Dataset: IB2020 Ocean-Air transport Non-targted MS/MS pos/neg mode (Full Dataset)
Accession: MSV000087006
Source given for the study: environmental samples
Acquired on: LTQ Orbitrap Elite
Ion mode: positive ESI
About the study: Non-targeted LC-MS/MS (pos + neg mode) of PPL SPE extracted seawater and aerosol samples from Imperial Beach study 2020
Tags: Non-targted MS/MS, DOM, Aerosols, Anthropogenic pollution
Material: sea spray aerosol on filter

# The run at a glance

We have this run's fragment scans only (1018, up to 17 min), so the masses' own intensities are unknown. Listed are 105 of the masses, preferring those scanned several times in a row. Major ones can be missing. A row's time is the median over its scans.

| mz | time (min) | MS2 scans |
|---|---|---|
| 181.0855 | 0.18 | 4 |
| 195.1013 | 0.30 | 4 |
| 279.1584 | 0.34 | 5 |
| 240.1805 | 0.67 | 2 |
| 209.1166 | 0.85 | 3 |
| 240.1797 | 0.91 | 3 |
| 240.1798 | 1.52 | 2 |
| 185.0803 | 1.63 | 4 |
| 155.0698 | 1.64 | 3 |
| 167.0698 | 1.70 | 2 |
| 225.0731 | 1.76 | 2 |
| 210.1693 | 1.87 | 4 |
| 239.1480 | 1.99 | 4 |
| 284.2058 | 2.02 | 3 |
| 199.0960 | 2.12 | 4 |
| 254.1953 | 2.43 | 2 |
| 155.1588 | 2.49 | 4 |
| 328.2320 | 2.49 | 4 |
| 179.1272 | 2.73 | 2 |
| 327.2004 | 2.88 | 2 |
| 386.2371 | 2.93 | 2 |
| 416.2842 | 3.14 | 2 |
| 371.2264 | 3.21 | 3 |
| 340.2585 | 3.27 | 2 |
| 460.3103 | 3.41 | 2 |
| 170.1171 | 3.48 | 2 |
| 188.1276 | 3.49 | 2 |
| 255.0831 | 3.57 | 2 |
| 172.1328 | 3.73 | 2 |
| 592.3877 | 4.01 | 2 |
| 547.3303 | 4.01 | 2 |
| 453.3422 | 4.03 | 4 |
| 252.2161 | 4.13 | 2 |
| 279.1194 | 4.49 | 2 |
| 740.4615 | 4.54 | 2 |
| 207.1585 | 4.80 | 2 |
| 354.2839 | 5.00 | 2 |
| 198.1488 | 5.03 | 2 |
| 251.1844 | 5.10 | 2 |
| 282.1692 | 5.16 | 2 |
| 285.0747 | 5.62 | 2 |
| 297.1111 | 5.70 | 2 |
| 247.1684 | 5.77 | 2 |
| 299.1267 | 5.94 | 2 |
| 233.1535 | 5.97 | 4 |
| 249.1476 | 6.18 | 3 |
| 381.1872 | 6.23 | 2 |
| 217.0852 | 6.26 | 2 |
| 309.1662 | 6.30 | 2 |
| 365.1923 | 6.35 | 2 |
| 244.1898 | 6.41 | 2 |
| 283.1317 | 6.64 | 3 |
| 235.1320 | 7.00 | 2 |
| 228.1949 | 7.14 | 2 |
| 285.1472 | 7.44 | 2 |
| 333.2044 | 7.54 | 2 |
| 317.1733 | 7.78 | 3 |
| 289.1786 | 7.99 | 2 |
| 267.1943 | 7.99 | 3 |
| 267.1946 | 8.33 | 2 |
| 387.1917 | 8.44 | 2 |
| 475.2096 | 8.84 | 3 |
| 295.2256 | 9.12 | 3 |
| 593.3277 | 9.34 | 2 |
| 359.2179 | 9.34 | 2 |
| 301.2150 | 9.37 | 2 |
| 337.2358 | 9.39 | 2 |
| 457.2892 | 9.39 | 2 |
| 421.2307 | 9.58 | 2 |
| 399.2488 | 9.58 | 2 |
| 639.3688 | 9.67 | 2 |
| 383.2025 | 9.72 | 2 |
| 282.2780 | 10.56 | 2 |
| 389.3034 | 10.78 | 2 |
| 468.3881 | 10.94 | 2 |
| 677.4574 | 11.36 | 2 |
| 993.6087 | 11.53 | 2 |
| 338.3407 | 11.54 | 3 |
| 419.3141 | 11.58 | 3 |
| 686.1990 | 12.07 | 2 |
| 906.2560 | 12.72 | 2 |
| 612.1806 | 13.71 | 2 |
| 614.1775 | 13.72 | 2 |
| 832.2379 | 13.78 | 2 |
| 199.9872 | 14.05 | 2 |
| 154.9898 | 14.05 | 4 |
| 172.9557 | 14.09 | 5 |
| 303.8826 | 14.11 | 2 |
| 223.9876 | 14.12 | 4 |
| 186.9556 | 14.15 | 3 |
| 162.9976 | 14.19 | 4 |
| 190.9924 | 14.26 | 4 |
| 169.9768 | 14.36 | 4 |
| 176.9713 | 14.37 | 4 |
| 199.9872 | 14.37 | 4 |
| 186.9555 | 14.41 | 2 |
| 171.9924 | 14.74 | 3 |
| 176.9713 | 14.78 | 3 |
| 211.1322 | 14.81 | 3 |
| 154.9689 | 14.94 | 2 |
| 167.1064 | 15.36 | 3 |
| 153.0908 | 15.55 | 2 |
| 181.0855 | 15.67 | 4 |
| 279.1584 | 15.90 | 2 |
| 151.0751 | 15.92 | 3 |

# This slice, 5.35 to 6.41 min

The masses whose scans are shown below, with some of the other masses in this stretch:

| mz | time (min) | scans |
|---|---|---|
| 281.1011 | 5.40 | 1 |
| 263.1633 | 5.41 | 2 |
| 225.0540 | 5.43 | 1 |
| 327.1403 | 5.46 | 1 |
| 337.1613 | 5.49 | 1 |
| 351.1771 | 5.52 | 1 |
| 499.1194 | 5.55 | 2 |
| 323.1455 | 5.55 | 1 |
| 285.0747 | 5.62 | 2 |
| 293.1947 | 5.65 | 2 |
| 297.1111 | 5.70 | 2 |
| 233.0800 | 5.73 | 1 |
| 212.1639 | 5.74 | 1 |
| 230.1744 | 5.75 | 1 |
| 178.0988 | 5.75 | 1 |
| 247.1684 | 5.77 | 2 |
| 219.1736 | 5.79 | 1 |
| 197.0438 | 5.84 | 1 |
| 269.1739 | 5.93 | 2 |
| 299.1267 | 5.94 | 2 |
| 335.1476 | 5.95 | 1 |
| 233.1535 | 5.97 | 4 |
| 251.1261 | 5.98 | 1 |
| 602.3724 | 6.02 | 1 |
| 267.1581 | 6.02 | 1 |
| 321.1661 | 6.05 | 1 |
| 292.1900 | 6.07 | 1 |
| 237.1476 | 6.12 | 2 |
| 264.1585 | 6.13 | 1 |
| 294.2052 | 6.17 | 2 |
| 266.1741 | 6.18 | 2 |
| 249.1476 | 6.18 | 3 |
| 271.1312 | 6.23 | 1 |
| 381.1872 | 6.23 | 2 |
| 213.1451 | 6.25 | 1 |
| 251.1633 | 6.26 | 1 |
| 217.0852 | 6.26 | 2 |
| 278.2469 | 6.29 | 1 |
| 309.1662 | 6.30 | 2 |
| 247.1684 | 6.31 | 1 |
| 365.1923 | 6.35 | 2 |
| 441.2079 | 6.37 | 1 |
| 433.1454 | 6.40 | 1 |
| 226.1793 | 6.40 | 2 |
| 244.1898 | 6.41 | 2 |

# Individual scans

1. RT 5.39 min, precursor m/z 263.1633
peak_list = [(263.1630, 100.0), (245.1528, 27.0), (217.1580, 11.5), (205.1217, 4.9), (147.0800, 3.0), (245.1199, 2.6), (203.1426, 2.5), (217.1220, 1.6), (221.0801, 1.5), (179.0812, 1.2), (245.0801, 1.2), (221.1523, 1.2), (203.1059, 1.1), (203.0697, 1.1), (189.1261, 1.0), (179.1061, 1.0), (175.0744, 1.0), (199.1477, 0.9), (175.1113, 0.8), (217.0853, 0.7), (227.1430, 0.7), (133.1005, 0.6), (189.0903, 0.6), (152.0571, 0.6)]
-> The ion is C16H23O3+. Estimated probability 1.00.
Peak assignments:
  147.0800: C10H11O+
  203.1059: C13H15O2+ loss of C3H8O
  203.1426: C14H19O+ loss of C2H4O2
  205.1217: C13H17O2+ loss of C3H6O
  217.1220: C14H17O2+ loss of C2H6O
  217.1580: C15H21O+ loss of CH2O2
  221.1523: C14H21O2+ loss of C2H2O
  245.1528: C16H21O2+ loss of H2O
  263.1630: C16H23O3+ (precursor)

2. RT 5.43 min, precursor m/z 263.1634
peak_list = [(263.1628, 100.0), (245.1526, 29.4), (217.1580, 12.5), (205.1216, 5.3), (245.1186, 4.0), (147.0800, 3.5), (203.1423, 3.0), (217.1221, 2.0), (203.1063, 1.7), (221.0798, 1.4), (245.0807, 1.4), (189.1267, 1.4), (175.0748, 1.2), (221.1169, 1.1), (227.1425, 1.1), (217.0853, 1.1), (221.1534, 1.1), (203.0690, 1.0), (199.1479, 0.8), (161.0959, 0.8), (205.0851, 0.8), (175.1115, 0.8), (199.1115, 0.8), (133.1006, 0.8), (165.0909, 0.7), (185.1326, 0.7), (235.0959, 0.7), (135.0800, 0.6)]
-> Ion C16H23O3+, likely [M+H]+ of C16H22O3; structure open. Estimated probability 0.93.
Peak assignments:
  147.0800: C10H11O+
  175.0748: C11H11O2+ loss of C5H12O
  189.1267: C13H17O+ loss of C3H6O2
  203.1063: C13H15O2+ loss of C3H8O
  203.1423: C14H19O+ loss of C2H4O2
  205.1216: C13H17O2+ loss of C3H6O
  217.1221: C14H17O2+ loss of C2H6O
  217.1580: C15H21O+ loss of CH2O2
  245.1526: C16H21O2+ loss of H2O
  263.1628: C16H23O3+ (precursor)

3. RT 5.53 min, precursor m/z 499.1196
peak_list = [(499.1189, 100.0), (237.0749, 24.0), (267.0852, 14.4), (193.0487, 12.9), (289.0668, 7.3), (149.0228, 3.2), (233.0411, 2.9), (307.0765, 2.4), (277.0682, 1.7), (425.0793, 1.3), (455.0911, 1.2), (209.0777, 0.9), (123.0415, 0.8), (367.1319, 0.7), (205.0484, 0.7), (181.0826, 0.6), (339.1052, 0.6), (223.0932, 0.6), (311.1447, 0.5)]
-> Ion C23H24NaO11+, likely [M+Na]+ of C23H24O11; structure open. Estimated probability 0.99.
Candidates for C23H24O11 [M+Na]+, with the chance of each:
  0.07 O=C(OCCO)c1ccc(C(=O)OCCOC(=O)c2ccc(C(=O)OCC(O)CO)cc2)cc1 (in silico)
  0.07 O=C(OCCO)c1ccccc1C(=O)OCCOC(=O)c1ccccc1C(=O)OCC(O)CO (in silico)
  0.86 not listed
Peak assignments:
  149.0228: C8H5O3+
  193.0487: C10H9O4+
  233.0411: C10H10NaO5+
  237.0749: C12H13O5+
  267.0852: C13H15O6+
  289.0668: C13H14NaO6+
  499.1189: C23H24NaO11+ (precursor)

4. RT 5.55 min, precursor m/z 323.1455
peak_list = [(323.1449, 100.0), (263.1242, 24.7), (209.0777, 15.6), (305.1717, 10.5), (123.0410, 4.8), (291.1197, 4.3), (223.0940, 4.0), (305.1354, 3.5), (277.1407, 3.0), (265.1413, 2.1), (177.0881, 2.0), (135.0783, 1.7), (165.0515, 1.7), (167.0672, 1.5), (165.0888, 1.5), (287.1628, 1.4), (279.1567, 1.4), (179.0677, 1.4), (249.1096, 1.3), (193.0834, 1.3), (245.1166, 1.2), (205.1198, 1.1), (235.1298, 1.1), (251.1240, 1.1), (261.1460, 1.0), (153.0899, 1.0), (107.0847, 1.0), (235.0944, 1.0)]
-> Ion C15H24NaO6+, likely [M+Na]+ of C15H24O6; structure open. Estimated probability 0.94.
Peak assignments:
  107.0847: C8H11+
  123.0410: C5H8NaO2+
  135.0783: C7H12NaO+
  153.0899: C9H13O2+
  165.0515: C7H10NaO3+
  165.0888: C8H14NaO2+
  167.0672: C7H12NaO3+
  177.0881: C9H14NaO2+
  179.0677: C8H12NaO3+
  193.0834: C9H14NaO3+
  205.1198: C11H18NaO2+
  209.0777: C9H14NaO4+
  223.0940: C10H16NaO4+
  235.1298: C12H20NaO3+ loss of C3H4O3
  245.1166: C15H17O3+
  249.1096: C12H18NaO4+ loss of C3H6O2
  251.1240: C12H20NaO4+ loss of C3H4O2
  261.1460: C14H22NaO3+ loss of CH2O3
  263.1242: C13H20NaO4+ loss of C2H4O2
  277.1407: C14H22NaO4+ loss of CH2O2
  291.1197: C14H20NaO5+ loss of CH4O
  305.1354: C15H22NaO5+ loss of H2O
  323.1449: C15H24NaO6+ (precursor)

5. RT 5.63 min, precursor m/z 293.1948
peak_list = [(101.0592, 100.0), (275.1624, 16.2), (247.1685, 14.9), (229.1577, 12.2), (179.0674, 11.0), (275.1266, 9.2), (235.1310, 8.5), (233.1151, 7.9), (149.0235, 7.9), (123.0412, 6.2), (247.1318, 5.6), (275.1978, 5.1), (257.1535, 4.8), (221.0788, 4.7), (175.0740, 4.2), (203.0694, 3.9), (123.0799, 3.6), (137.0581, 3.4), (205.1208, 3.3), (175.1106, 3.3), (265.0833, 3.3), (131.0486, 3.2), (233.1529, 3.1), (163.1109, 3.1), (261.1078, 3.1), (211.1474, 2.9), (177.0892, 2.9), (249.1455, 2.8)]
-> The ion is C14H29O6+. Estimated probability 0.98.
Peak assignments:
  101.0592: C5H9O2+

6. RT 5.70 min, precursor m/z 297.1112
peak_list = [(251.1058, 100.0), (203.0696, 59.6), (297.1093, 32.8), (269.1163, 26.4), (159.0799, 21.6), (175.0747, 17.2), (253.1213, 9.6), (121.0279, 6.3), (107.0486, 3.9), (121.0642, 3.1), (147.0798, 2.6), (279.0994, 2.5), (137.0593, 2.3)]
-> The ion is C18H17O4+. Estimated probability 1.00.
Peak assignments:
  121.0279: C7H5O2+
  159.0799: C11H11O+
  175.0747: C11H11O2+
  203.0696: C12H11O3+ loss of C6H6O
  251.1058: C17H15O2+ loss of CH2O2
  253.1213: C17H17O2+ loss of CO2
  269.1163: C17H17O3+ loss of CO
  297.1093: C18H17O4+ (precursor)

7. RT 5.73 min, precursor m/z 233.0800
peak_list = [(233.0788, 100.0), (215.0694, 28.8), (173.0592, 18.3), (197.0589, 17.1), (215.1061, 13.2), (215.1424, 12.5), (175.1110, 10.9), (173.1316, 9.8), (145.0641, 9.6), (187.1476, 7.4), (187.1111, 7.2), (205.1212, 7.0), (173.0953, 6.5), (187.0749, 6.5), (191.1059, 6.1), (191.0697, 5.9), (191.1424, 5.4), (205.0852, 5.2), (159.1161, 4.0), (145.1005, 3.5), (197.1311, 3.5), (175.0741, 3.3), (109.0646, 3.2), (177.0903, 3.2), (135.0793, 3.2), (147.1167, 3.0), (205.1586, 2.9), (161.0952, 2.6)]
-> The ion is C13H13O4+. Estimated probability 1.00.
Peak assignments:
  109.0646: C7H9O+
  135.0793: C9H11O+ loss of C4H2O3
  145.0641: C10H9O+ loss of C3H4O3
  145.1005: C11H13+ loss of C2O4
  161.0952: C11H13O+ loss of C2O3
  173.0592: C11H9O2+ loss of C2H4O2
  175.0741: C11H11O2+ loss of C2H2O2
  177.0903: C11H13O2+ loss of C2O2
  187.0749: C12H11O2+ loss of CH2O2
  191.0697: C11H11O3+ loss of C2H2O
  197.0589: C13H9O2+ loss of 2 H2O
  205.0852: C12H13O3+ loss of CO
  215.0694: C13H11O3+ loss of H2O
  233.0788: C13H13O4+ (precursor)

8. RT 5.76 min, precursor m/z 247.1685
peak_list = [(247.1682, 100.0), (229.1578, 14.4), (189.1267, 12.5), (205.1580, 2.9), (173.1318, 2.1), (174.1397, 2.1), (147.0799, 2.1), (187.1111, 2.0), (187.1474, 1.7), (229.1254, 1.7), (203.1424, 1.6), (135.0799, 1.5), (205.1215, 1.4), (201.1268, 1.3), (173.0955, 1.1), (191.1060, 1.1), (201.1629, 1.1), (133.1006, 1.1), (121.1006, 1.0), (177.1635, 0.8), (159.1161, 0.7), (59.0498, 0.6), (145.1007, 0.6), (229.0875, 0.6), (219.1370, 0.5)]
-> The ion is C16H23O2+. Estimated probability 1.00.
Peak assignments:
  59.0498: C3H7O+
  121.1006: C9H13+
  133.1006: C10H13+
  135.0799: C9H11O+
  145.1007: C11H13+
  147.0799: C10H11O+
  159.1161: C12H15+ loss of C4H8O2
  173.0955: C12H13O+ loss of C4H10O
  173.1318: C13H17+ loss of C3H6O2
  174.1397: C13H18+•
  177.1635: C13H21+ loss of C3H2O2
  187.1111: C13H15O+ loss of C3H8O
  187.1474: C14H19+ loss of C2H4O2
  189.1267: C13H17O+ loss of C3H6O
  191.1060: C12H15O2+ loss of C4H8
  201.1268: C14H17O+ loss of C2H6O
  201.1629: C15H21+ loss of CH2O2
  203.1424: C14H19O+ loss of C2H4O
  205.1215: C13H17O2+ loss of C3H6
  205.1580: C14H21O+ loss of C2H2O
  229.1578: C16H21O+ loss of H2O
  247.1682: C16H23O2+ (precursor)

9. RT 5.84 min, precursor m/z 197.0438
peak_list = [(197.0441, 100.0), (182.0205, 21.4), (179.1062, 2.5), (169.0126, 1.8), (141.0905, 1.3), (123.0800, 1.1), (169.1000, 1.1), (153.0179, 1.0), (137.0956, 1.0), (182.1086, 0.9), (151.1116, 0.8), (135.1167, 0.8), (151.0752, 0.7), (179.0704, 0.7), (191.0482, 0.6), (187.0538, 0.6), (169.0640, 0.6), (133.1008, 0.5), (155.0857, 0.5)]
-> Best ion formula, uncertain: C9H9O5+. Estimated probability 0.61.
Candidates for C9H8O5 [M+H]+, with the chance of each:
  0.13 COc1c2cc(c(O)c1OC)C(=O)O2
  0.04 6-hydroxy-4-methoxy-1,3-benzodioxole-5-carbaldehyde, COc1c(C=O)c(O)cc2c1OCO2
  0.03 4,6-dihydroxy-5-methoxy-1-benzofuran-3-one, COc1c(O)cc2c(c1O)C(=O)CO2
  0.80 not listed
Peak assignments:
  153.0179: C7H5O4+ loss of C2H4O
  169.0126: C7H5O5+ loss of C2H4
  182.0205: C8H6O5+•
  197.0441: C9H9O5+ (precursor)

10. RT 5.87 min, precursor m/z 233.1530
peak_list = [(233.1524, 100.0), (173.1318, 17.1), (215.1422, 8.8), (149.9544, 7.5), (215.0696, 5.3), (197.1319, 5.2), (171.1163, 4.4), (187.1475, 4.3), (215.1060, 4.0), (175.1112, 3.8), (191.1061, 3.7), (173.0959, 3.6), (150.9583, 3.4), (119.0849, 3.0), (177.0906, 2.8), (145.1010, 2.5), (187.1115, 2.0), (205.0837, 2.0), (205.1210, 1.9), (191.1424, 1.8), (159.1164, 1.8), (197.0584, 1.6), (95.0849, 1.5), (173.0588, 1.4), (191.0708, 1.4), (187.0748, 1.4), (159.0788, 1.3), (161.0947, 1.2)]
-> The ion is C15H21O2+. Estimated probability 1.00.
Peak assignments:
  95.0849: C7H11+
  119.0849: C9H11+
  145.1010: C11H13+ loss of C4H8O2
  159.0788: C11H11O+ loss of C4H10O
  159.1164: C12H15+ loss of C3H6O2
  161.0947: C11H13O+ loss of C4H8O
  171.1163: C13H15+ loss of C2H6O2
  173.0959: C12H13O+ loss of C3H8O
  173.1318: C13H17+ loss of C2H4O2
  175.1112: C12H15O+ loss of C3H6O
  177.0906: C11H13O2+ loss of C4H8
  187.1115: C13H15O+ loss of C2H6O
  187.1475: C14H19+ loss of CH2O2
  191.1061: C12H15O2+ loss of C3H6
  191.1424: C13H19O+ loss of C2H2O
  197.1319: C15H17+ loss of 2 H2O
  205.1210: C13H17O2+ loss of C2H4
  215.1422: C15H19O+ loss of H2O
  233.1524: C15H21O2+ (precursor)

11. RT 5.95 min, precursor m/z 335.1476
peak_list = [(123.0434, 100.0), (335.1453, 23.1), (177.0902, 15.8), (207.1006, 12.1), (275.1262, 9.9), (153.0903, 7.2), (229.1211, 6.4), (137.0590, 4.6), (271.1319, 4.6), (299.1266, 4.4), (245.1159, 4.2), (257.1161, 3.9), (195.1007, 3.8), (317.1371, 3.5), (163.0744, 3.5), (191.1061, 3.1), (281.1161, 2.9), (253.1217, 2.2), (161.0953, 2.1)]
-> Ion C18H23O6+, likely [M+H]+ of C18H22O6; structure open. Estimated probability 0.75.
Peak assignments:
  123.0434: C7H7O2+
  137.0590: C8H9O2+
  153.0903: C9H13O2+
  177.0902: C11H13O2+
  207.1006: C12H15O3+
  229.1211: C15H17O2+
  245.1159: C15H17O3+ loss of C3H6O3
  271.1319: C17H19O3+ loss of CH2O2 + H2O
  275.1262: C16H19O4+ loss of C2H4O2
  299.1266: C18H19O4+ loss of 2 H2O
  335.1453: C18H23O6+ (precursor)

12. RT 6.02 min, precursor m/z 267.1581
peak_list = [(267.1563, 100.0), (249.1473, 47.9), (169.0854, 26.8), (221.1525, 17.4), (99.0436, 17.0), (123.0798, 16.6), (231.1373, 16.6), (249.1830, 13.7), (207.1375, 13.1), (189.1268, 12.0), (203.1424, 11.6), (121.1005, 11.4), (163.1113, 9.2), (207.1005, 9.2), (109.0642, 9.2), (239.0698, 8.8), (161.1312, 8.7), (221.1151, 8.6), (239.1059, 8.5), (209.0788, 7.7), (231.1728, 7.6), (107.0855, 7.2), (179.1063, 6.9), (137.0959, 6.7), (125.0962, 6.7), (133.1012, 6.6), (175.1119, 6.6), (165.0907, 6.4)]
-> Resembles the [M+H]+ spectrum of parthenolide (C=C1C(=O)OC2C1CCC(C)=CCCC1(C)OC21, m/z 249.1485); the precursor differs by +H2O. That gives C15H23O4+. The link is tentative.
Peak assignments:
  107.0855: C8H11+
  109.0642: C7H9O+
  121.1005: C9H13+
  123.0798: C8H11O+
  125.0962: C8H13O+
  133.1012: C10H13+
  137.0959: C9H13O+
  161.1312: C12H17+
  163.1113: C11H15O+
  165.0907: C10H13O2+
  169.0854: C9H13O3+ loss of C6H10O
  175.1119: C12H15O+ loss of C3H8O3
  179.1063: C11H15O2+ loss of C4H8O2
  189.1268: C13H17O+ loss of C2H6O3
  203.1424: C14H19O+ loss of CH2O2 + H2O
  207.1005: C12H15O3+ loss of C3H8O
  207.1375: C13H19O2+ loss of C2H4O2
  221.1525: C14H21O2+ loss of CH2O2
  231.1373: C15H19O2+ loss of 2 H2O
  249.1473: C15H21O3+ loss of H2O
  267.1563: C15H23O4+ (precursor)

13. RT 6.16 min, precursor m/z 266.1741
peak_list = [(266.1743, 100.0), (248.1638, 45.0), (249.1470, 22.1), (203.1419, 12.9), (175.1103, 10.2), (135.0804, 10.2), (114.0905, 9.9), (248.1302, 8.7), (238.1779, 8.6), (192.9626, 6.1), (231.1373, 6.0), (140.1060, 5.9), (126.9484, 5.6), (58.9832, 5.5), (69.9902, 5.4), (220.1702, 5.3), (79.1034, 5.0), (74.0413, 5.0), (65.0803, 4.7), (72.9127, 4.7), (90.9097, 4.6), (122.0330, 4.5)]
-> Ion C15H24NO3+, likely [M+H]+ of C15H23NO3; structure open. Estimated probability 0.89.
Peak assignments:
  114.0905: C6H12NO+
  135.0804: C9H11O+
  140.1060: C8H14NO+
  175.1103: C12H15O+ loss of C3H9NO2
  203.1419: C14H19O+ loss of CH5NO2
  231.1373: C15H19O2+ loss of H2O + NH3
  248.1638: C15H22NO2+ loss of H2O
  249.1470: C15H21O3+ loss of NH3
  266.1743: C15H24NO3+ (precursor)

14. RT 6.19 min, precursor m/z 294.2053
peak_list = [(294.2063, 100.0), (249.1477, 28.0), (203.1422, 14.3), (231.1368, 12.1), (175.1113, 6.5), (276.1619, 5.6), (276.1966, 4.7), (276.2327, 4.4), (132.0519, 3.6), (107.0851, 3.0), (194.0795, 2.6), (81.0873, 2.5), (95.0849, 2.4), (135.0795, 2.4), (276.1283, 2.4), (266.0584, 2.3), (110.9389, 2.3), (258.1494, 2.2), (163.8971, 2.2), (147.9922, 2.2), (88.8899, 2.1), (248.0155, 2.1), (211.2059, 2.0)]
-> The ion is C17H28NO3+. Estimated probability 0.99.
Candidates for C17H27NO3 [M+H]+, with the chance of each:
  0.06 CC1=C2CCC(C)(O)C2C2OC(=O)C(CN(C)C)C2CC1
  0.04 DMAPT, CC1=CCCC2(C)OC2C2OC(=O)C(CN(C)C)C2CC1
  0.90 not listed
Peak assignments:
  95.0849: C7H11+
  107.0851: C8H11+
  135.0795: C9H11O+
  175.1113: C12H15O+
  194.0795: C10H12NO3+
  203.1422: C14H19O+ loss of C3H9NO2
  231.1368: C15H19O2+
  249.1477: C15H21O3+ loss of C2H7N
  294.2063: C17H28NO3+ (precursor)

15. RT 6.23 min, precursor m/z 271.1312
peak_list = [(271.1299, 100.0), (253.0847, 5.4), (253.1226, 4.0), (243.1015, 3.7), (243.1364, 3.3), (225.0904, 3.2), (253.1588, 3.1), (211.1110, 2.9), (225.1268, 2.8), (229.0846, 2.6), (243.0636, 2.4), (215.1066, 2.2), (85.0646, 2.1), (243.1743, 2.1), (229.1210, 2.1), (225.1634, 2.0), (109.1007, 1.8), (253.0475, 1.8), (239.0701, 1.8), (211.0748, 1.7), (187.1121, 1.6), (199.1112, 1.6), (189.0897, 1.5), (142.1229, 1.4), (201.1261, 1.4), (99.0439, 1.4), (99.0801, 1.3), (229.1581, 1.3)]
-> Best ion formula, uncertain: C17H19O3+. Possibly formed in the source. Estimated probability 0.54.
Peak assignments:
  85.0646: C5H9O+
  99.0439: C5H7O2+
  99.0801: C6H11O+
  109.1007: C8H13+
  189.0897: C12H13O2+ loss of C5H6O
  199.1112: C14H15O+ loss of C3H4O2
  201.1261: C14H17O+ loss of C3H2O2
  211.0748: C14H11O2+ loss of C3H8O
  211.1110: C15H15O+ loss of C2H4O2
  215.1066: C14H15O2+ loss of C3H4O
  225.0904: C15H13O2+ loss of C2H6O
  225.1268: C16H17O+ loss of CH2O2
  229.0846: C14H13O3+ loss of C3H6
  229.1210: C15H17O2+ loss of C2H2O
  243.1015: C15H15O3+ loss of C2H4
  243.1364: C16H19O2+ loss of CO
  271.1299: C17H19O3+ (precursor)

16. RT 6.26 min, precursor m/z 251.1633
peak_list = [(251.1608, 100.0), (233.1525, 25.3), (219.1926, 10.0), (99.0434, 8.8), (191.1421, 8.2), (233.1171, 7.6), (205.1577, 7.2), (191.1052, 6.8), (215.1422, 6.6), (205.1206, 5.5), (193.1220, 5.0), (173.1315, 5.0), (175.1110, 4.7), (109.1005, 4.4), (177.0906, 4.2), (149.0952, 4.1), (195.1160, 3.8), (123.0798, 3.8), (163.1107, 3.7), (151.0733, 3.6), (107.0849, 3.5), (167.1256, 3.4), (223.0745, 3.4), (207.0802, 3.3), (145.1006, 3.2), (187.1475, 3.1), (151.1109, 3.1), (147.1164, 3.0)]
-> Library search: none. Formula: undetermined. Precursor loses H2O to 233.1525, 2 H2O to 215.1422, CH2O2 to 205.1577, C2H4O2 to 191.1421. Low-mass fragments fit 173.1315 C13H17+, 163.1107 C11H15O+, 151.1109 C10H15O+, 149.0952 C10H13O+, 147.1164 C11H15+, 145.1006 C11H13+, 123.0798 C8H11O+, 109.1005 C8H13+, 107.0849 C8H11+, 99.0434 C5H7O2+.

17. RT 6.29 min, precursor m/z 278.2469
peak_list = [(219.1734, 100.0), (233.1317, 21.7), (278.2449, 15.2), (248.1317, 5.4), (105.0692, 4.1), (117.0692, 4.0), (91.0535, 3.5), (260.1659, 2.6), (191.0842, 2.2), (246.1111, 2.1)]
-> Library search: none. Tentative formulas, best first: C18H32NO+ 0.80. The first would be C18H31NO as [M+H]+. Under C18H32NO+: assigned product ions: 219.1734 C15H23O+, 117.0692 C9H9+, 105.0692 C8H9+. Precursor loses C3H9N to 219.1734.

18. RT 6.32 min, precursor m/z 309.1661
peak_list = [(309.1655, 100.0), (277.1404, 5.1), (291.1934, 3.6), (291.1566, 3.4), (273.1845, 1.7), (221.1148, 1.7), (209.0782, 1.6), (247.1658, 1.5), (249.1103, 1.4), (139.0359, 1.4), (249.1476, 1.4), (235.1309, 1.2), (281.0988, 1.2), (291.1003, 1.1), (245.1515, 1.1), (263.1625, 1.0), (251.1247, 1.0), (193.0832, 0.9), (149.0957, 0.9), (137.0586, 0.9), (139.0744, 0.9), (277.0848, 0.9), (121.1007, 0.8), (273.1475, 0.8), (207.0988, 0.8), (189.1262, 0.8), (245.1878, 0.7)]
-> Best ion formula, uncertain: C15H26NaO5+. Estimated probability 0.57.
Peak assignments:
  121.1007: C9H13+
  137.0586: C8H9O2+
  139.0359: C5H8NaO3+
  139.0744: C8H11O2+
  149.0957: C10H13O+
  189.1262: C13H17O+
  193.0832: C9H14NaO3+
  207.0988: C10H16NaO3+
  209.0782: C9H14NaO4+
  221.1148: C11H18NaO3+ loss of C4H8O2
  247.1658: C14H24NaO2+ loss of CH2O3
  249.1476: C15H21O3+
  251.1247: C12H20NaO4+ loss of C3H6O
  277.1404: C14H22NaO4+ loss of CH4O
  309.1655: C15H26NaO5+ (precursor)

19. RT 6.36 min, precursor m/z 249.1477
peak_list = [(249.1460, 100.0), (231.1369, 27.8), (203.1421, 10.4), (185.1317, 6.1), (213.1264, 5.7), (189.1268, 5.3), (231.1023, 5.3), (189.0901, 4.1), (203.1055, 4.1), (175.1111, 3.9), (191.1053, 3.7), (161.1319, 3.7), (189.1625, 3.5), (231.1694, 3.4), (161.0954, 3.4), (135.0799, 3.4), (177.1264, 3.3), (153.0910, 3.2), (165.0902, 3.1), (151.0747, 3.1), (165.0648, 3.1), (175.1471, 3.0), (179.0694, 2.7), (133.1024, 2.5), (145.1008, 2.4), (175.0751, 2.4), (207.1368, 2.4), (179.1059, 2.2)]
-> This mass peaks at the same time as that of scan 13, and together they fit one molecule, C15H23NO3, as [M+H]+ there and [M+H-NH3]+ here. Going by this scan only: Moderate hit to Terrecyclic Acid, C=C1C(=O)CC2C3CCC(C(=O)O)C12CC3(C)C; C15H20O3 as [M+H]+. The formula is firmer than the structure. Class: Lipids and lipid-like molecules / Prenol lipids.
Peak assignments:
  145.1008: C11H13+
  151.0747: C9H11O2+ loss of C6H10O
  153.0910: C9H13O2+ loss of C6H8O
  161.0954: C11H13O+ loss of C4H8O2
  161.1319: C12H17+ loss of C3H4O3
  165.0902: C10H13O2+ loss of C5H8O
  175.0751: C11H11O2+ loss of C4H10O
  175.1111: C12H15O+ loss of C3H6O2
  175.1471: C13H19+ loss of C2H2O3
  177.1264: C12H17O+ loss of C3H4O2
  179.0694: C10H11O3+ loss of C5H10
  185.1317: C14H17+ loss of CH2O2 + H2O
  189.1268: C13H17O+ loss of C2H4O2
  203.1421: C14H19O+ loss of CH2O2
  207.1368: C13H19O2+ loss of C2H2O
  213.1264: C15H17O+ loss of 2 H2O
  231.1369: C15H19O2+ loss of H2O
  249.1460: C15H21O3+ (precursor)

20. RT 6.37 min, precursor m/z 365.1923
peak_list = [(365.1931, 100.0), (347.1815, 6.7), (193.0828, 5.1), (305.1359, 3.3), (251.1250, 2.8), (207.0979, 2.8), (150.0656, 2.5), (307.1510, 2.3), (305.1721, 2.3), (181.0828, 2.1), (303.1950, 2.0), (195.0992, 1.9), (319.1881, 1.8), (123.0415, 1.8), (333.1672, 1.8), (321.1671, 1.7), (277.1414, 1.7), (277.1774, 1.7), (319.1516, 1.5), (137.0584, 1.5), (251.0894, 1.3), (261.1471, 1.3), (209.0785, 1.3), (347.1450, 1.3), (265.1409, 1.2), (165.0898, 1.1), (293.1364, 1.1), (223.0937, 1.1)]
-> Ion C18H30NaO6+, likely [M+Na]+ of C18H30O6; structure open. Estimated probability 0.75.
Peak assignments:
  123.0415: C5H8NaO2+
  137.0584: C8H9O2+
  165.0898: C10H13O2+
  181.0828: C8H14NaO3+
  193.0828: C9H14NaO3+
  195.0992: C9H16NaO3+
  207.0979: C10H16NaO3+
  209.0785: C9H14NaO4+
  223.0937: C10H16NaO4+
  251.1250: C12H20NaO4+
  261.1471: C16H21O3+
  265.1409: C13H22NaO4+
  277.1414: C16H21O4+
  305.1721: C16H26NaO4+ loss of C2H4O2
  307.1510: C15H24NaO5+ loss of C3H6O
  347.1815: C18H28NaO5+ loss of H2O
  365.1931: C18H30NaO6+ (precursor)

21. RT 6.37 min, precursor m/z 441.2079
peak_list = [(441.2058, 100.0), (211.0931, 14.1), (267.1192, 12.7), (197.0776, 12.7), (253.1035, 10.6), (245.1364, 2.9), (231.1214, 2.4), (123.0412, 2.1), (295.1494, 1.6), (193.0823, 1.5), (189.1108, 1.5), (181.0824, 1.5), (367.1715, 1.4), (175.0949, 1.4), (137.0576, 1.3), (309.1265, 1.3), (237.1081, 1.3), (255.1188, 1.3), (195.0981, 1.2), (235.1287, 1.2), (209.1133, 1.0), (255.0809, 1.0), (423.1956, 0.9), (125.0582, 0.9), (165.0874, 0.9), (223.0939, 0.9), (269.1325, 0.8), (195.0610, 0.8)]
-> Best ion formula, uncertain: C20H34NaO9+.
Peak assignments:
  123.0412: C5H8NaO2+
  137.0576: C6H10NaO2+
  165.0874: C8H14NaO2+
  175.0949: C8H15O4+
  181.0824: C8H14NaO3+
  189.1108: C9H17O4+
  193.0823: C9H14NaO3+
  195.0610: C8H12NaO4+
  195.0981: C9H16NaO3+
  197.0776: C8H14NaO4+
  209.1133: C10H18NaO3+
  211.0931: C9H16NaO4+
  223.0939: C10H16NaO4+
  231.1214: C11H19O5+
  235.1287: C12H20NaO3+
  237.1081: C11H18NaO4+
  245.1364: C12H21O5+
  253.1035: C11H18NaO5+
  255.1188: C11H20NaO5+
  267.1192: C12H20NaO5+
  295.1494: C14H24NaO5+
  367.1715: C17H28NaO7+ loss of C3H6O2
  441.2058: C20H34NaO9+ (precursor)

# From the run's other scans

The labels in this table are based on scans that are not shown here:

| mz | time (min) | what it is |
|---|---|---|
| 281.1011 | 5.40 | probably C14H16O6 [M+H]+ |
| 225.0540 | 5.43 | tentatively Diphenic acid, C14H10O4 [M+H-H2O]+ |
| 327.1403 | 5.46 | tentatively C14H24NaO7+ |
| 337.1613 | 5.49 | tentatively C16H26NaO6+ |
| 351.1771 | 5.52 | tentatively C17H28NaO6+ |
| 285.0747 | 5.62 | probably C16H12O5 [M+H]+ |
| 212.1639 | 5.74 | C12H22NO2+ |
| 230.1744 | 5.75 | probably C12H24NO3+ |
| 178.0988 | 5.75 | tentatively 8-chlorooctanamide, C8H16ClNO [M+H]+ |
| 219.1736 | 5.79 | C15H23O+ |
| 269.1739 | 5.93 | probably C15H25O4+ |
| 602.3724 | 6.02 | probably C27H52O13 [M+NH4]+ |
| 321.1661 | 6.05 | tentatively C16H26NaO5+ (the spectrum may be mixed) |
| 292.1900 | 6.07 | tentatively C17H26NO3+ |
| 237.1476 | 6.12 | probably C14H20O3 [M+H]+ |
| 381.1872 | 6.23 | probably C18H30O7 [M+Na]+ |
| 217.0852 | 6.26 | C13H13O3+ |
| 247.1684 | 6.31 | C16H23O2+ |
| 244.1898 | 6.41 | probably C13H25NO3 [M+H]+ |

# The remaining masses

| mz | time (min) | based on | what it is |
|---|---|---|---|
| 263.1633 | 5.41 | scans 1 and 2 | probably C16H22O3 [M+H]+ |
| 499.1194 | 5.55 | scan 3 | probably C23H24O11 [M+Na]+ |
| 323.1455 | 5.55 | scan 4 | probably C15H24O6 [M+Na]+ |
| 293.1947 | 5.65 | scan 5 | C14H29O6+ |
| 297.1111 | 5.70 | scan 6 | C18H17O4+ |
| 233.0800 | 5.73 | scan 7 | C13H13O4+ |
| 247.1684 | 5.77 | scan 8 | C16H23O2+ |
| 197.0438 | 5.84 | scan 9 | tentatively C9H9O5+ |
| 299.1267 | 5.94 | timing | probably [M+H-2H2O]+ of the molecule that gives 335.1476 (C18H22O6) |
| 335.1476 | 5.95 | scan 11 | probably C18H22O6 [M+H]+ |
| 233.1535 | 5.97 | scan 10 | C15H21O2+ |
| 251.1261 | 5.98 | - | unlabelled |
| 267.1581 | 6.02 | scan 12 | C15H23O4+ |
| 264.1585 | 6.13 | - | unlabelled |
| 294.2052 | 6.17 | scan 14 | C17H28NO3+ |
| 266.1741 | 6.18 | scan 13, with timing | probably [M+NH4]+ of the molecule that gives 249.1476 (tentatively Terrecyclic Acid or an isomer) |
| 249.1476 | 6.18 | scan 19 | tentatively Terrecyclic Acid or an isomer, C15H20O3 [M+H]+ |
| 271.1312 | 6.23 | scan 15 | tentatively C17H19O3+ |
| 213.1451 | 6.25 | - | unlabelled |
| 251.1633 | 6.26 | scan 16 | unlabelled |
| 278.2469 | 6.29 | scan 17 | unlabelled |
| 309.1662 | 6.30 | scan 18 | tentatively C15H26NaO5+ |
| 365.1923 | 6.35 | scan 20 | probably C18H30O6 [M+Na]+ |
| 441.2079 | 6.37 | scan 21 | tentatively C20H34NaO9+ |
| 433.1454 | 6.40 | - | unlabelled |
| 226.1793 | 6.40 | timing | probably [M+H-H2O]+ of the molecule that gives 244.1898 (C13H25NO3) |

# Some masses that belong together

- At 5.95 min, 2 masses probably come from one molecule, C18H22O6: 335.1476 [M+H]+ and 299.1267 [M+H-2H2O]+.
- At 6.18 min, 2 masses probably come from one molecule, tentatively Terrecyclic Acid or an isomer (C15H20O3): 249.1476 [M+H]+ and 266.1741 [M+NH4]+.
- At 6.41 min, 2 masses probably come from one molecule, C13H25NO3: 244.1898 [M+H]+ and 226.1793 [M+H-H2O]+.